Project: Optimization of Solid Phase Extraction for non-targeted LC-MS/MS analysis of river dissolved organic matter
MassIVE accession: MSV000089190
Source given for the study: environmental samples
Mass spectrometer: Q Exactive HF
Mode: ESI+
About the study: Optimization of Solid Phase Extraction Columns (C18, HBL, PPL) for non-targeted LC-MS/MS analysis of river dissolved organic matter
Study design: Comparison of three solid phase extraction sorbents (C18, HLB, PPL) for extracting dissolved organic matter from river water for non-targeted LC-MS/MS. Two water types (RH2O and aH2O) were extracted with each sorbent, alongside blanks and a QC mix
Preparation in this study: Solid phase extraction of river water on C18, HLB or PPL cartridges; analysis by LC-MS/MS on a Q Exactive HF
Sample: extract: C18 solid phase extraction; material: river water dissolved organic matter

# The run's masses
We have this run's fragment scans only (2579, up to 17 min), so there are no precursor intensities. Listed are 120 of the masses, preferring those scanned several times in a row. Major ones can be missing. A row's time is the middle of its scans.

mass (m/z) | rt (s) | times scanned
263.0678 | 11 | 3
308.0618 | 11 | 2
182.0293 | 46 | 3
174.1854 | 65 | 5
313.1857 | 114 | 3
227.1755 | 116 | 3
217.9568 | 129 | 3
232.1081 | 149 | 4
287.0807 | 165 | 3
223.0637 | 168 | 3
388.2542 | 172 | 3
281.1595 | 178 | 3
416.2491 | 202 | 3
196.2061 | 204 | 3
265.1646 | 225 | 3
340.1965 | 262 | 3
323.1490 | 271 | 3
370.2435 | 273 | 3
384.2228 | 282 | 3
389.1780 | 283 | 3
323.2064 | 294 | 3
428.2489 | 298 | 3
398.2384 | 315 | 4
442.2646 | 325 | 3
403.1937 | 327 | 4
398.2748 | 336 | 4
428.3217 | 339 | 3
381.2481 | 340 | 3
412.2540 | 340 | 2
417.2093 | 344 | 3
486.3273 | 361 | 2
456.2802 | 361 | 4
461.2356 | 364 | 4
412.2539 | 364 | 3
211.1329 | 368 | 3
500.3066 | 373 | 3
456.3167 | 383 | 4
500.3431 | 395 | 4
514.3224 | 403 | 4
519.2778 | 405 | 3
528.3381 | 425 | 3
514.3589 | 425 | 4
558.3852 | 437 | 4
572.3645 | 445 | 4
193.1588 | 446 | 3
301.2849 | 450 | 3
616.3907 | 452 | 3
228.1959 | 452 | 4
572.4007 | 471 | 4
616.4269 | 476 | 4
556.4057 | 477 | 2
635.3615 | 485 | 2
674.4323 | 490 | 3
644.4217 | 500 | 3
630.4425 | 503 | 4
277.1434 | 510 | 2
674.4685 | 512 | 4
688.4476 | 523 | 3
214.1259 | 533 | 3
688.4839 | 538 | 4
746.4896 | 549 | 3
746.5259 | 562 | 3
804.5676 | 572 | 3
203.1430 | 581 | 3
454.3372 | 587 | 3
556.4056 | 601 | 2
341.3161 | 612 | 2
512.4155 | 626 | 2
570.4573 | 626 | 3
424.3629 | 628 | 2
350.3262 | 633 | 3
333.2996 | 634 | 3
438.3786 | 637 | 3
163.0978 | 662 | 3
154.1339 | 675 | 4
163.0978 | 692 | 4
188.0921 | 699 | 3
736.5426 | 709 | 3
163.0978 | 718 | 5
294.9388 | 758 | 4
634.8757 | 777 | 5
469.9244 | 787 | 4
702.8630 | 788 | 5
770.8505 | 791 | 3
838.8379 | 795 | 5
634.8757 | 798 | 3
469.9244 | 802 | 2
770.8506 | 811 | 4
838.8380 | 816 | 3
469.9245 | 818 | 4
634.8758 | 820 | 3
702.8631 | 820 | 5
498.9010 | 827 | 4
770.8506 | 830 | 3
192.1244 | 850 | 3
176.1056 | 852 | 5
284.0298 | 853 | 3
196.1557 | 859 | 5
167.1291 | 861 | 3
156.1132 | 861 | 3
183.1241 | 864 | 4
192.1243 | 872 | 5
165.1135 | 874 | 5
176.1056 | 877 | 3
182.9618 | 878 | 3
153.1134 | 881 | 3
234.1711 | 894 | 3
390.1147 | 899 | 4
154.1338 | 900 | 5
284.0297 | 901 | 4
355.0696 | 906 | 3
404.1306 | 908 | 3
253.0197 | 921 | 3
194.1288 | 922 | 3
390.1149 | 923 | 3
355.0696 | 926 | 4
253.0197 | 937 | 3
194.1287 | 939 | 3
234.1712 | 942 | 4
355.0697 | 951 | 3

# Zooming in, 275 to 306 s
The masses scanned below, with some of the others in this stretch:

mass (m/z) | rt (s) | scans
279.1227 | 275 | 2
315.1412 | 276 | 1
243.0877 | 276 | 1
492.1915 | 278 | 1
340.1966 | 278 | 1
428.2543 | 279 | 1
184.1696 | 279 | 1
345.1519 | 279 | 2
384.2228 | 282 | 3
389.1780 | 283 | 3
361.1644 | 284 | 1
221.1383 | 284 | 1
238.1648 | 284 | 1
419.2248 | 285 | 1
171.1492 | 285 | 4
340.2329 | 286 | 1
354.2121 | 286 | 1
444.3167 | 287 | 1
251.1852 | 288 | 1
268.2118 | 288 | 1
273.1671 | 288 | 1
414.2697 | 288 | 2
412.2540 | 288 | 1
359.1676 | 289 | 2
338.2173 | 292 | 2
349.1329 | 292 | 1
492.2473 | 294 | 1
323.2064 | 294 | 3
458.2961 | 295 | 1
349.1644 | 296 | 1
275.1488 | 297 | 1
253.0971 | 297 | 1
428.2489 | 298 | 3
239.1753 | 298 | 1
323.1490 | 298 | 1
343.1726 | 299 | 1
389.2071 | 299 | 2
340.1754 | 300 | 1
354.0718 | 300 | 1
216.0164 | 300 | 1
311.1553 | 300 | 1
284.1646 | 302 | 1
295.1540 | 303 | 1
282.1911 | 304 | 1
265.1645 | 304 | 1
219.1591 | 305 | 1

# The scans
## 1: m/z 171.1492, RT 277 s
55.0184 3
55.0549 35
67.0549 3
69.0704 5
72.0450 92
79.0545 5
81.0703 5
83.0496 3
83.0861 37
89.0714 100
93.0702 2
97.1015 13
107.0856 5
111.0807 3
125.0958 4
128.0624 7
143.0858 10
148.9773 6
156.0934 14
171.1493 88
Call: Likely formula C9H18N2O ([M+H]+, ion C9H19N2O+). Confidence 0.90.
Peaks:
55.0549 = C4H7+ (loss of C5H12N2O)
69.0704 = C5H9+ (loss of C4H10N2O)
72.0450 = C3H6NO+ (loss of C6H13N)
79.0545 = C6H7+
81.0703 = C6H9+ (loss of C3H10N2O)
83.0861 = C6H11+ (loss of C3H8N2O)
89.0714 = C3H9N2O+ (loss of C6H10)
97.1015 = C7H13+ (loss of C2H6N2O)
107.0856 = C8H11+
125.0958 = C8H13O+ (loss of CH6N2)
171.1493 = precursor
Possible structures for C9H18N2O [M+H]+ (probability):
3-Cyclohexyl-1,1-dimethylurea, CN(C)C(=O)NC1CCCCC1 37%
not listed 63%

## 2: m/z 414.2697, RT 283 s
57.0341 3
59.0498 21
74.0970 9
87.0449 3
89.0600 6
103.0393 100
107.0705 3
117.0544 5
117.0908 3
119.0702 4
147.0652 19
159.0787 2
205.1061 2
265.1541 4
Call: [M+NH4]+ of C18H36O9; best candidate, uncertain: CC(C)(C)OC(=O)COCCOCCOCCOCCOCCOCCO. Confidence 0.52.
Peaks:
59.0498 = C3H7O+
89.0600 = C4H9O2+
103.0393 = C4H7O3+
117.0544 = C5H9O3+
119.0702 = C5H11O3+
147.0652 = C6H11O4+
Possible structures for C18H36O9 [M+NH4]+ (probability):
CC(C)(C)OC(=O)COCCOCCOCCOCCOCCOCCO 52%
CCCCOC(=O)COCCOCCOCCOCCOCCOCCO 6%
not listed 42%

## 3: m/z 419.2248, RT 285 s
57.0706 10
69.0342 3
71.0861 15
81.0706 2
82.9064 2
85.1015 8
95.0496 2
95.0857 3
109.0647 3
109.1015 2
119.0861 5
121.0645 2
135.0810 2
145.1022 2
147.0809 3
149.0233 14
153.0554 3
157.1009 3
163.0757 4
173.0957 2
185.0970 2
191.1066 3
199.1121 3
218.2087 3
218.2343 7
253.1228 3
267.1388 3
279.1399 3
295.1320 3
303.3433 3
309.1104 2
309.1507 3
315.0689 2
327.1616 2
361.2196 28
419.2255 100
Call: Comes out with scan 2, and together they fit one molecule, C18H36O9, as [M+NH4]+ there and [M+Na]+ here. So this ion is probably C18H36NaO9+.
Peaks:
57.0706 = C4H9+
69.0342 = C4H5O+
71.0861 = C5H11+
81.0706 = C6H9+
85.1015 = C6H13+
95.0496 = C6H7O+
95.0857 = C7H11+
109.0647 = C7H9O+
109.1015 = C8H13+
119.0861 = C9H11+
121.0645 = C8H9O+
135.0810 = C9H11O+
145.1022 = C11H13+
147.0809 = C10H11O+
149.0233 = C8H5O3+
153.0554 = C8H9O3+
157.1009 = C12H13+
163.0757 = C10H11O2+
173.0957 = C12H13O+
185.0970 = C13H13O+
191.1066 = C12H15O2+
199.1121 = C14H15O+
361.2196 = C16H34NaO7+ (loss of C2H2O2)
419.2255 = precursor

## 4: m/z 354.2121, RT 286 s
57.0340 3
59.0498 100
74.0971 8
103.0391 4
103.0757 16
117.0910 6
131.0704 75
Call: Best ion formula, uncertain: C15H32NO8+. Confidence 0.70.
Peaks:
59.0498 = C3H7O+
103.0391 = C4H7O3+
103.0757 = C5H11O2+
117.0910 = C6H13O2+
131.0704 = C6H11O3+

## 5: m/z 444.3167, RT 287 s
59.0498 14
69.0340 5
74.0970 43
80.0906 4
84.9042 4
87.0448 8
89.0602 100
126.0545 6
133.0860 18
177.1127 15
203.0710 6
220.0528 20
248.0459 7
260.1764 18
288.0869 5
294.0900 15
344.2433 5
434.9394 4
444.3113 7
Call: Best ion formula, uncertain: C20H46NO9+. Confidence 0.75.
Peaks:
59.0498 = C3H7O+
69.0340 = C4H5O+
87.0448 = C4H7O2+
89.0602 = C4H9O2+
133.0860 = C6H13O3+
177.1127 = C8H17O4+
344.2433 = C18H34NO5+

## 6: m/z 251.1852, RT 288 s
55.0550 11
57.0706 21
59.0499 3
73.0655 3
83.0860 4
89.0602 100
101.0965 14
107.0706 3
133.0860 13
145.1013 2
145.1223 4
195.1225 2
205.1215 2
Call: Putatively Tetraethyleneglycol monobutyl ether (C12H26O5, [M+H]+): CCCCOCCOCCOCCOCCO.
Peaks:
55.0550 = C4H7+
57.0706 = C4H9+ (loss of C8H18O5)
59.0499 = C3H7O+ (loss of C9H20O4)
73.0655 = C4H9O+ (loss of C8H18O4)
83.0860 = C6H11+
89.0602 = C4H9O2+ (loss of C8H18O3)
101.0965 = C6H13O+ (loss of C6H14O4)
107.0706 = C4H11O3+ (loss of C8H16O2)
133.0860 = C6H13O3+ (loss of C6H14O2)
145.1223 = C8H17O2+ (loss of C4H10O3)
195.1225 = C8H19O5+ (loss of C4H8)

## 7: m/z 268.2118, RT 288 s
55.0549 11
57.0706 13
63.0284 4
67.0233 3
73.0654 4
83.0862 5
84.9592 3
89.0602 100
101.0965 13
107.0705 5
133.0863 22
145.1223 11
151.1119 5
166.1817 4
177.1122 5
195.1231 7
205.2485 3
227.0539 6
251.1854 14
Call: Elutes with scan 6, and the two masses fit one molecule, C12H26O5, as [M+H]+ there and [M+NH4]+ here. [M+NH4]+ of C12H26O5, probably Tetraethyleneglycol monobutyl ether, CCCCOCCOCCOCCOCCO. Confidence 0.88. Likely class: Organooxygen compounds.
Peaks:
55.0549 = C4H7+
57.0706 = C4H9+
73.0654 = C4H9O+
83.0862 = C6H11+
89.0602 = C4H9O2+
101.0965 = C6H13O+
107.0705 = C4H11O3+ (loss of C8H19NO2)
133.0863 = C6H13O3+
145.1223 = C8H17O2+
151.1119 = C10H15O+
195.1231 = C8H19O5+ (loss of C4H11N)
251.1854 = C12H27O5+ (loss of NH3)
Possible structures for C12H26O5 [M+NH4]+ (probability):
Tetraethyleneglycol monobutyl ether, CCCCOCCOCCOCCOCCO 88%
not listed 12%

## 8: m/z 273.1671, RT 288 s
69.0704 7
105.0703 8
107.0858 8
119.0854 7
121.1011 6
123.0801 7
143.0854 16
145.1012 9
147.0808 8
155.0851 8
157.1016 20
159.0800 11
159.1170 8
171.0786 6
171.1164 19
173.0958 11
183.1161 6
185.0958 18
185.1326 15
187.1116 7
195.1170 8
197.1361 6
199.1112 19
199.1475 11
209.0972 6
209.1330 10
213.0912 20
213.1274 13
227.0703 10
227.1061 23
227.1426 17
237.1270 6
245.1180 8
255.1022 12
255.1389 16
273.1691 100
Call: Appears at about the same time as scan 6, and together they fit one molecule, C12H26O5, as [M+H]+ there and [M+Na]+ here. From this scan alone: By mass alone: 159.1170 C12H15+, 157.1016 C12H13+, 145.1012 C11H13+, 143.0854 C11H11+, 121.1011 C9H13+, 119.0854 C9H11+, 107.0858 C8H11+, 105.0703 C8H9+, 69.0704 C5H9+. Formula: undetermined. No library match.

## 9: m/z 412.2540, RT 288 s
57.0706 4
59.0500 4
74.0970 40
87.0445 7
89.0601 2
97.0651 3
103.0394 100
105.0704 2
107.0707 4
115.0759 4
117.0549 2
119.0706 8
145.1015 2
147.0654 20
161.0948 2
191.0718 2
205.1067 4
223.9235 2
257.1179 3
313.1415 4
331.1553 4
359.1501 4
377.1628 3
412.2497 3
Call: Best ion formula, uncertain: C18H38NO9+. Confidence 0.83.
Peaks:
57.0706 = C4H9+
87.0445 = C4H7O2+
103.0394 = C4H7O3+
107.0707 = C4H11O3+
115.0759 = C6H11O2+
119.0706 = C5H11O3+
147.0654 = C6H11O4+
205.1067 = C9H17O5+
412.2497 = precursor

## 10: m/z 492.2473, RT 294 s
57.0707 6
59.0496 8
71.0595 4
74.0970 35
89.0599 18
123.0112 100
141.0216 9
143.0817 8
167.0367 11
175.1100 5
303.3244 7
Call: Best ion formula, uncertain: C19H42NO11S+. Confidence 0.66.
Peaks:
57.0707 = C4H9+
59.0496 = C3H7O+
89.0599 = C4H9O2+
123.0112 = C3H7O3S+
141.0216 = C3H9O4S+

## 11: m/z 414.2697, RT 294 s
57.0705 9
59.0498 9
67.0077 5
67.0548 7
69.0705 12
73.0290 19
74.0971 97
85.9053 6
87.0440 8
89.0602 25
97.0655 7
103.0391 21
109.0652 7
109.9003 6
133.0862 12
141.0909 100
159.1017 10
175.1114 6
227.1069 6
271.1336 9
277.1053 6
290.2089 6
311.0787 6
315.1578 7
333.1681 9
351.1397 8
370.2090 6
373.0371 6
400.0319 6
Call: Best ion formula, uncertain: C18H40NO9+. Confidence 0.84.
Peaks:
57.0705 = C4H9+
59.0498 = C3H7O+
67.0548 = C5H7+
69.0705 = C5H9+
73.0290 = C3H5O2+
87.0440 = C4H7O2+
89.0602 = C4H9O2+
97.0655 = C6H9O+
103.0391 = C4H7O3+
109.0652 = C7H9O+
133.0862 = C6H13O3+
141.0909 = C8H13O2+
159.1017 = C8H15O3+
175.1114 = C12H15O+
227.1069 = C15H15O2+

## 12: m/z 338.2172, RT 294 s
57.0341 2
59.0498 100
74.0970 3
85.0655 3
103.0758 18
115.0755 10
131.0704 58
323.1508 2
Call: Best ion formula, uncertain: C15H32NO7+. Confidence 0.75.
Peaks:
59.0498 = C3H7O+
103.0758 = C5H11O2+
115.0755 = C6H11O2+
131.0704 = C6H11O3+

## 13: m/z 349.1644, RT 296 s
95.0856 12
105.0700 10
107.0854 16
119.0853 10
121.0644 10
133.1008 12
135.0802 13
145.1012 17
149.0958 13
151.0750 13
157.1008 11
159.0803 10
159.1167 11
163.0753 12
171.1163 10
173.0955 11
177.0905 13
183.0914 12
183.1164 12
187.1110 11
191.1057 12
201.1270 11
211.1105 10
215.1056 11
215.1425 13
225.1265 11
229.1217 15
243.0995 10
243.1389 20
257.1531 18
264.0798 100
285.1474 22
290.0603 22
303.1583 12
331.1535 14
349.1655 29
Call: Likely formula C19H24O6 ([M+H]+, ion C19H25O6+). Confidence 0.92.
Peaks:
95.0856 = C7H11+
105.0700 = C8H9+
107.0854 = C8H11+
119.0853 = C9H11+
121.0644 = C8H9O+
133.1008 = C10H13+
135.0802 = C9H11O+
145.1012 = C11H13+
149.0958 = C10H13O+
151.0750 = C9H11O2+ (loss of C10H14O4)
157.1008 = C12H13+ (loss of C7H12O6)
159.0803 = C11H11O+ (loss of C8H14O5)
159.1167 = C12H15+ (loss of C7H10O6)
163.0753 = C10H11O2+ (loss of C9H14O4)
171.1163 = C13H15+ (loss of C6H10O6)
173.0955 = C12H13O+ (loss of C7H12O5)
177.0905 = C11H13O2+ (loss of C8H12O4)
183.1164 = C14H15+ (loss of C5H10O6)
187.1110 = C13H15O+ (loss of C6H10O5)
201.1270 = C14H17O+ (loss of C5H8O5)
215.1425 = C15H19O+ (loss of C4H6O5)
229.1217 = C15H17O2+ (loss of C4H8O4)
243.1389 = C16H19O2+ (loss of C3H6O4)
257.1531 = C17H21O2+ (loss of C2H4O4)
331.1535 = C19H23O5+ (loss of H2O)
349.1655 = precursor

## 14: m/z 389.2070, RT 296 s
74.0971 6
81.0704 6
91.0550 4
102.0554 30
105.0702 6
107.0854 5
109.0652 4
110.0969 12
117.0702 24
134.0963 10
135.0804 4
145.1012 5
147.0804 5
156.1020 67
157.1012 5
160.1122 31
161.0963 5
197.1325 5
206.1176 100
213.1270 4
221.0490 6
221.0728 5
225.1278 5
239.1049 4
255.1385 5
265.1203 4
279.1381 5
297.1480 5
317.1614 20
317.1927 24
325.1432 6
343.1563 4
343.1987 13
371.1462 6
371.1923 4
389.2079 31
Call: Tentatively CC(NC(CCc1ccccc1)C(=O)O)C(=O)N1C(C(=O)O)CC2CCCC21 or a related isomer (C21H28N2O5, [M+H]+). Confidence 0.68.
Peaks:
74.0971 = C4H12N+
81.0704 = C6H9+
91.0550 = C7H7+
102.0554 = C4H8NO2+
105.0702 = C8H9+
107.0854 = C8H11+
109.0652 = C7H9O+
110.0969 = C7H12N+
117.0702 = C9H9+
134.0963 = C9H12N+
135.0804 = C9H11O+
145.1012 = C11H13+
147.0804 = C10H11O+
156.1020 = C8H14NO2+
157.1012 = C12H13+
160.1122 = C11H14N+
161.0963 = C11H13O+
197.1325 = C15H17+ (loss of C6H12N2O5)
206.1176 = C12H16NO2+ (loss of C9H13NO3)
213.1270 = C15H17O+ (loss of C6H12N2O4)
225.1278 = C16H17O+ (loss of C5H12N2O4)
255.1385 = C17H19O2+ (loss of C4H10N2O3)
279.1381 = C19H19O2+
297.1480 = C19H21O3+ (loss of C2H8N2O2)
325.1432 = C20H21O4+
389.2079 = precursor

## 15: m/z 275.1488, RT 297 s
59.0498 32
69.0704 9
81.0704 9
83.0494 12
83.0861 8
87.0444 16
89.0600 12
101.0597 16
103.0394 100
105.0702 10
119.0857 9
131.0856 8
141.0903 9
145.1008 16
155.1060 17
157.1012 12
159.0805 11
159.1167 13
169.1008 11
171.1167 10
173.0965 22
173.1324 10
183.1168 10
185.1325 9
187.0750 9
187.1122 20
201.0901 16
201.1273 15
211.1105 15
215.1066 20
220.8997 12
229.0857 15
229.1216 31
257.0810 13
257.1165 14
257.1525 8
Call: Best ion formula, uncertain: C13H23O6+. Confidence 0.57.
Peaks:
59.0498 = C3H7O+
69.0704 = C5H9+
81.0704 = C6H9+ (loss of C7H14O6)
83.0494 = C5H7O+ (loss of C8H16O5)
83.0861 = C6H11+ (loss of C7H12O6)
87.0444 = C4H7O2+ (loss of C9H16O4)
89.0600 = C4H9O2+ (loss of C9H14O4)
101.0597 = C5H9O2+ (loss of C8H14O4)
103.0394 = C4H7O3+ (loss of C9H16O3)
105.0702 = C8H9+
119.0857 = C9H11+
131.0856 = C10H11+
141.0903 = C8H13O2+ (loss of C5H10O4)
145.1008 = C11H13+
155.1060 = C9H15O2+ (loss of C4H8O4)
157.1012 = C12H13+
159.0805 = C11H11O+
159.1167 = C12H15+
173.0965 = C12H13O+
187.0750 = C12H11O2+

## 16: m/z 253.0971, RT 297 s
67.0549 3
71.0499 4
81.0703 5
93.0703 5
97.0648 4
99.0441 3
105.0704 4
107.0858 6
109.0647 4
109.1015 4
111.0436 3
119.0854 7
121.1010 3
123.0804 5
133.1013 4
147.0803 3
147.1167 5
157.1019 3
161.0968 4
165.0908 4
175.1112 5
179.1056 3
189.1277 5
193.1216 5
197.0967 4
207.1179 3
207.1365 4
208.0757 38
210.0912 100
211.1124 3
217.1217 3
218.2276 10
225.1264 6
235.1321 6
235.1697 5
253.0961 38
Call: [M+H]+ of C15H12N2O2; best candidate, uncertain: Oxcarbazepine, NC(=O)N1c2ccccc2CC(=O)c2ccccc21. Confidence 0.52.
Peaks:
93.0703 = C7H9+ (loss of C8H4N2O2)
208.0757 = C14H10NO+ (loss of CH3NO)
210.0912 = C14H12NO+ (loss of HNCO)
253.0961 = precursor
Possible structures for C15H12N2O2 [M+H]+ (probability):
Oxcarbazepine, NC(=O)N1c2ccccc2CC(=O)c2ccccc21 52%
NC(=O)N1C2=CC3OC3C=C2C=Cc2ccccc21 11%
Carbamazepine-10,11-epoxide, NC(=O)N1c2ccccc2C2OC2c2ccccc21 10%
2-Hydroxycarbamazepine, NC(=O)N1c2ccccc2C=Cc2cc(O)ccc21 7%
3-Hydroxycarbamazepine, NC(=O)N1c2ccccc2C=Cc2ccc(O)cc21 6%
not listed 14%

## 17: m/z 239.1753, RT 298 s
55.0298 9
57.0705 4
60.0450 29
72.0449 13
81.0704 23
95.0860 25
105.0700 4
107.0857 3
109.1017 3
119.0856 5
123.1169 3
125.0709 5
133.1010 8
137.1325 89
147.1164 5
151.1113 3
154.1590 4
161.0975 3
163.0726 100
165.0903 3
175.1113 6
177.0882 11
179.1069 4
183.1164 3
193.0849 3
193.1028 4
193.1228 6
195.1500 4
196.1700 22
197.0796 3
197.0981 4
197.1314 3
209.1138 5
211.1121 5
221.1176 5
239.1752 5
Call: Mass differences fit HNCO to 196.1700. By mass alone: 137.1325 C10H17+, 133.1010 C10H13+, 119.0856 C9H11+, 95.0860 C7H11+, 81.0704 C6H9+, 72.0449 C3H6NO+. Formula: undetermined. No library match.

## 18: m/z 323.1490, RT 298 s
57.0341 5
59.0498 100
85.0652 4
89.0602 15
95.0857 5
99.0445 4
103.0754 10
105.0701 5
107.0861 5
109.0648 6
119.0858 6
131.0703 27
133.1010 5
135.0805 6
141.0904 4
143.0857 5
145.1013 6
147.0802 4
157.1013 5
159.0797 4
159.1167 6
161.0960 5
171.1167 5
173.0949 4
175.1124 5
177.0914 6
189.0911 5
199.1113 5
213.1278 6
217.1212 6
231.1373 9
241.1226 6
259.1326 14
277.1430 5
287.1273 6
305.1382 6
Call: Likely formula C17H22O6 ([M+H]+, ion C17H23O6+). Confidence 0.79.
Peaks:
57.0341 = C3H5O+
59.0498 = C3H7O+
85.0652 = C5H9O+
89.0602 = C4H9O2+
95.0857 = C7H11+
99.0445 = C5H7O2+
103.0754 = C5H11O2+
105.0701 = C8H9+
107.0861 = C8H11+
109.0648 = C7H9O+
119.0858 = C9H11+
131.0703 = C6H11O3+ (loss of C11H12O3)
133.1010 = C10H13+ (loss of C7H10O6)
135.0805 = C9H11O+ (loss of C8H12O5)
141.0904 = C8H13O2+ (loss of C9H10O4)
143.0857 = C11H11+ (loss of C6H12O6)
145.1013 = C11H13+ (loss of C6H10O6)
147.0802 = C10H11O+ (loss of C7H12O5)
157.1013 = C12H13+ (loss of C5H10O6)
159.0797 = C11H11O+ (loss of C6H12O5)
159.1167 = C12H15+ (loss of C5H8O6)
161.0960 = C11H13O+ (loss of C6H10O5)
171.1167 = C13H15+ (loss of C4H8O6)
175.1124 = C12H15O+ (loss of C5H8O5)
177.0914 = C11H13O2+ (loss of C6H10O4)
189.0911 = C12H13O2+ (loss of C5H10O4)
199.1113 = C14H15O+ (loss of C3H8O5)
213.1278 = C15H17O+ (loss of C2H6O5)
231.1373 = C15H19O2+ (loss of C2H4O4)
241.1226 = C16H17O2+
259.1326 = C16H19O3+ (loss of CH2O2 + H2O)
277.1430 = C16H21O4+ (loss of CH2O2)
287.1273 = C17H19O4+ (loss of 2 H2O)
305.1382 = C17H21O5+ (loss of H2O)

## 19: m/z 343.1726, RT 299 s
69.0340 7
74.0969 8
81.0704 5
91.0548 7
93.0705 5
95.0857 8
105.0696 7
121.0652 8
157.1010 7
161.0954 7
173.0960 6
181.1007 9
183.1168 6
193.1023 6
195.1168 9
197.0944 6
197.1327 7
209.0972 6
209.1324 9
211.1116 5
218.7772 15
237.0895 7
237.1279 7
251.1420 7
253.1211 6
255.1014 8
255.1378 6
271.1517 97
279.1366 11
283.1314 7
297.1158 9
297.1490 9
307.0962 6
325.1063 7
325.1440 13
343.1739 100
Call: Best ion formula, uncertain: C15H28NaO7+. This ion alone may not settle the call. Confidence 0.72.
Peaks:
69.0340 = C4H5O+
81.0704 = C6H9+
91.0548 = C7H7+
93.0705 = C7H9+
95.0857 = C7H11+
105.0696 = C8H9+
121.0652 = C8H9O+
157.1010 = C12H13+
161.0954 = C11H13O+
173.0960 = C12H13O+
181.1007 = C14H13+
183.1168 = C14H15+
271.1517 = C12H24NaO5+ (loss of C3H4O2)
343.1739 = precursor

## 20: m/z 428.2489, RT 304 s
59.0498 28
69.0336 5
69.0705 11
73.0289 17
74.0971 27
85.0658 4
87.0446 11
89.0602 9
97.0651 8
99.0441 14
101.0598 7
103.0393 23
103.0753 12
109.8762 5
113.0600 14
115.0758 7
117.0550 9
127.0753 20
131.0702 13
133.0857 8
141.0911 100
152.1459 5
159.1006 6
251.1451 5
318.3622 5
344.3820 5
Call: Best ion formula, uncertain: C18H38NO10+. Confidence 0.70.
Peaks:
59.0498 = C3H7O+
69.0336 = C4H5O+
69.0705 = C5H9+
73.0289 = C3H5O2+
85.0658 = C5H9O+
87.0446 = C4H7O2+
89.0602 = C4H9O2+
97.0651 = C6H9O+
99.0441 = C5H7O2+
101.0598 = C5H9O2+
103.0393 = C4H7O3+
103.0753 = C5H11O2+
113.0600 = C6H9O2+
115.0758 = C6H11O2+
117.0550 = C5H9O3+
127.0753 = C7H11O2+
131.0702 = C6H11O3+
133.0857 = C6H13O3+
141.0911 = C8H13O2+

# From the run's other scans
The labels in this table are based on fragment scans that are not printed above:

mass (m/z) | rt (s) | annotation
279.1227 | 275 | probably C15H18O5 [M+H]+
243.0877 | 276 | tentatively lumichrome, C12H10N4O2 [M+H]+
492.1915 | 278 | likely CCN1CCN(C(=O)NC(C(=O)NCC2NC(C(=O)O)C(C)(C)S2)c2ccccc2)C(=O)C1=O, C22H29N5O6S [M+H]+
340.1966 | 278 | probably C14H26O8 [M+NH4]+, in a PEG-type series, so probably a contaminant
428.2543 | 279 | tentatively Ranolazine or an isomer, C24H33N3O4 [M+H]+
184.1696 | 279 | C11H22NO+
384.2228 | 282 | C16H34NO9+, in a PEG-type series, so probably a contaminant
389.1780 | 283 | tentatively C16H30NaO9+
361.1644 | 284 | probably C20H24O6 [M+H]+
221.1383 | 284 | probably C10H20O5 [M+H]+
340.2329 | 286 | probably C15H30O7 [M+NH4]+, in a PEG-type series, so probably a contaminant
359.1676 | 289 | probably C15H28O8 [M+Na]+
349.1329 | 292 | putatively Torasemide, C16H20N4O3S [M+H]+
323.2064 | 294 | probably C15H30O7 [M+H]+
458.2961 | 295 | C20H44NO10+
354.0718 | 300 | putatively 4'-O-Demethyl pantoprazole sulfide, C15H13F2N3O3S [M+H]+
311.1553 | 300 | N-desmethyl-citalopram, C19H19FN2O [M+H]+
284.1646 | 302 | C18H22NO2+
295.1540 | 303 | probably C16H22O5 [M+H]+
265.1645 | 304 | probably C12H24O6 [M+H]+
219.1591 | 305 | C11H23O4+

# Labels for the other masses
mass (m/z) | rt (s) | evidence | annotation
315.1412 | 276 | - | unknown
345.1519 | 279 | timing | probably [M+Na]+ of the molecule that gives 340.1966 (C14H26O8), in a PEG-type series, so probably a contaminant
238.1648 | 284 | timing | probably [M+NH4]+ of the molecule that gives 221.1383 (C10H20O5)
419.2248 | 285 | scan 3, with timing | probably [M+Na]+ of the molecule that gives 414.2697 (tentatively CC(C)(C)OC(=O)COCCOCCOCCOCCOCCOCCO), usually a lab contaminant
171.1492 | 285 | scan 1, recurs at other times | probably C9H18N2O [M+H]+ (perhaps background, or a peak's tail)
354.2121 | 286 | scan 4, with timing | probably [M+NH4]+ of the molecule that gives 359.1676 (C15H28O8)
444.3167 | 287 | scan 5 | tentatively C20H46NO9+
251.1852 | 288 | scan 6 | putatively Tetraethyleneglycol monobutyl ether, C12H26O5 [M+H]+, usually a lab contaminant
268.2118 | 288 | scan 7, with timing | probably [M+NH4]+ of the molecule that gives 251.1852 (putatively Tetraethyleneglycol monobutyl ether), usually a lab contaminant
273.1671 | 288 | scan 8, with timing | probably [M+Na]+ of the molecule that gives 251.1852 (putatively Tetraethyleneglycol monobutyl ether), usually a lab contaminant
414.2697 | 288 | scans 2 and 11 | tentatively CC(C)(C)OC(=O)COCCOCCOCCOCCOCCOCCO, C18H36O9 [M+NH4]+, usually a lab contaminant
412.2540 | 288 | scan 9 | tentatively C18H38NO9+
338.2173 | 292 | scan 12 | tentatively C15H32NO7+
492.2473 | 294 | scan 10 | tentatively C19H42NO11S+, in a PEG-type series, so probably a contaminant
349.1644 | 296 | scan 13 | probably C19H24O6 [M+H]+
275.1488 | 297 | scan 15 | tentatively C13H23O6+
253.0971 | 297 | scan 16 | tentatively Oxcarbazepine, C15H12N2O2 [M+H]+
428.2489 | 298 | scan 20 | tentatively C18H38NO10+, in a PEG-type series, so probably a contaminant
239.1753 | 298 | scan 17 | unknown
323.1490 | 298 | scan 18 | probably C17H22O6 [M+H]+
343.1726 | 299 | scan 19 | tentatively C15H28NaO7+
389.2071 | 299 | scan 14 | tentatively CC(NC(CCc1ccccc1)C(=O)O)C(=O)N1C(C(=O)O)CC2CCCC21 or an isomer, C21H28N2O5 [M+H]+, often an added standard
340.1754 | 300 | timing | probably [M+NH4]+ of the molecule that gives 323.1490 (C17H22O6)
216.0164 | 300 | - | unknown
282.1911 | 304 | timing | probably [M+NH4]+ of the molecule that gives 265.1645 (C12H24O6)

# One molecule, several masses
- At 278 s, 2 masses probably come from one molecule, C14H26O8, in a PEG-type series, so probably a contaminant: 340.1966 [M+NH4]+ and 345.1519 [M+Na]+.
- At 284 s, 2 masses probably come from one molecule, C10H20O5: 221.1383 [M+H]+ and 238.1648 [M+NH4]+.
- At 288 s, 3 masses probably come from one molecule, putatively Tetraethyleneglycol monobutyl ether (C12H26O5), usually a lab contaminant: 251.1852 [M+H]+, 273.1671 [M+Na]+ and 268.2118 [M+NH4]+.
- At 288 s, 2 masses probably come from one molecule, tentatively CC(C)(C)OC(=O)COCCOCCOCCOCCOCCOCCO (C18H36O9), usually a lab contaminant: 414.2697 [M+NH4]+ and 419.2248 [M+Na]+.
- At 289 s, 2 masses probably come from one molecule, C15H28O8: 359.1676 [M+Na]+ and 354.2121 [M+NH4]+.
- At 298 s, 2 masses probably come from one molecule, C17H22O6: 323.1490 [M+H]+ and 340.1754 [M+NH4]+.
- At 304 s, 2 masses probably come from one molecule, C12H24O6: 265.1645 [M+H]+ and 282.1911 [M+NH4]+.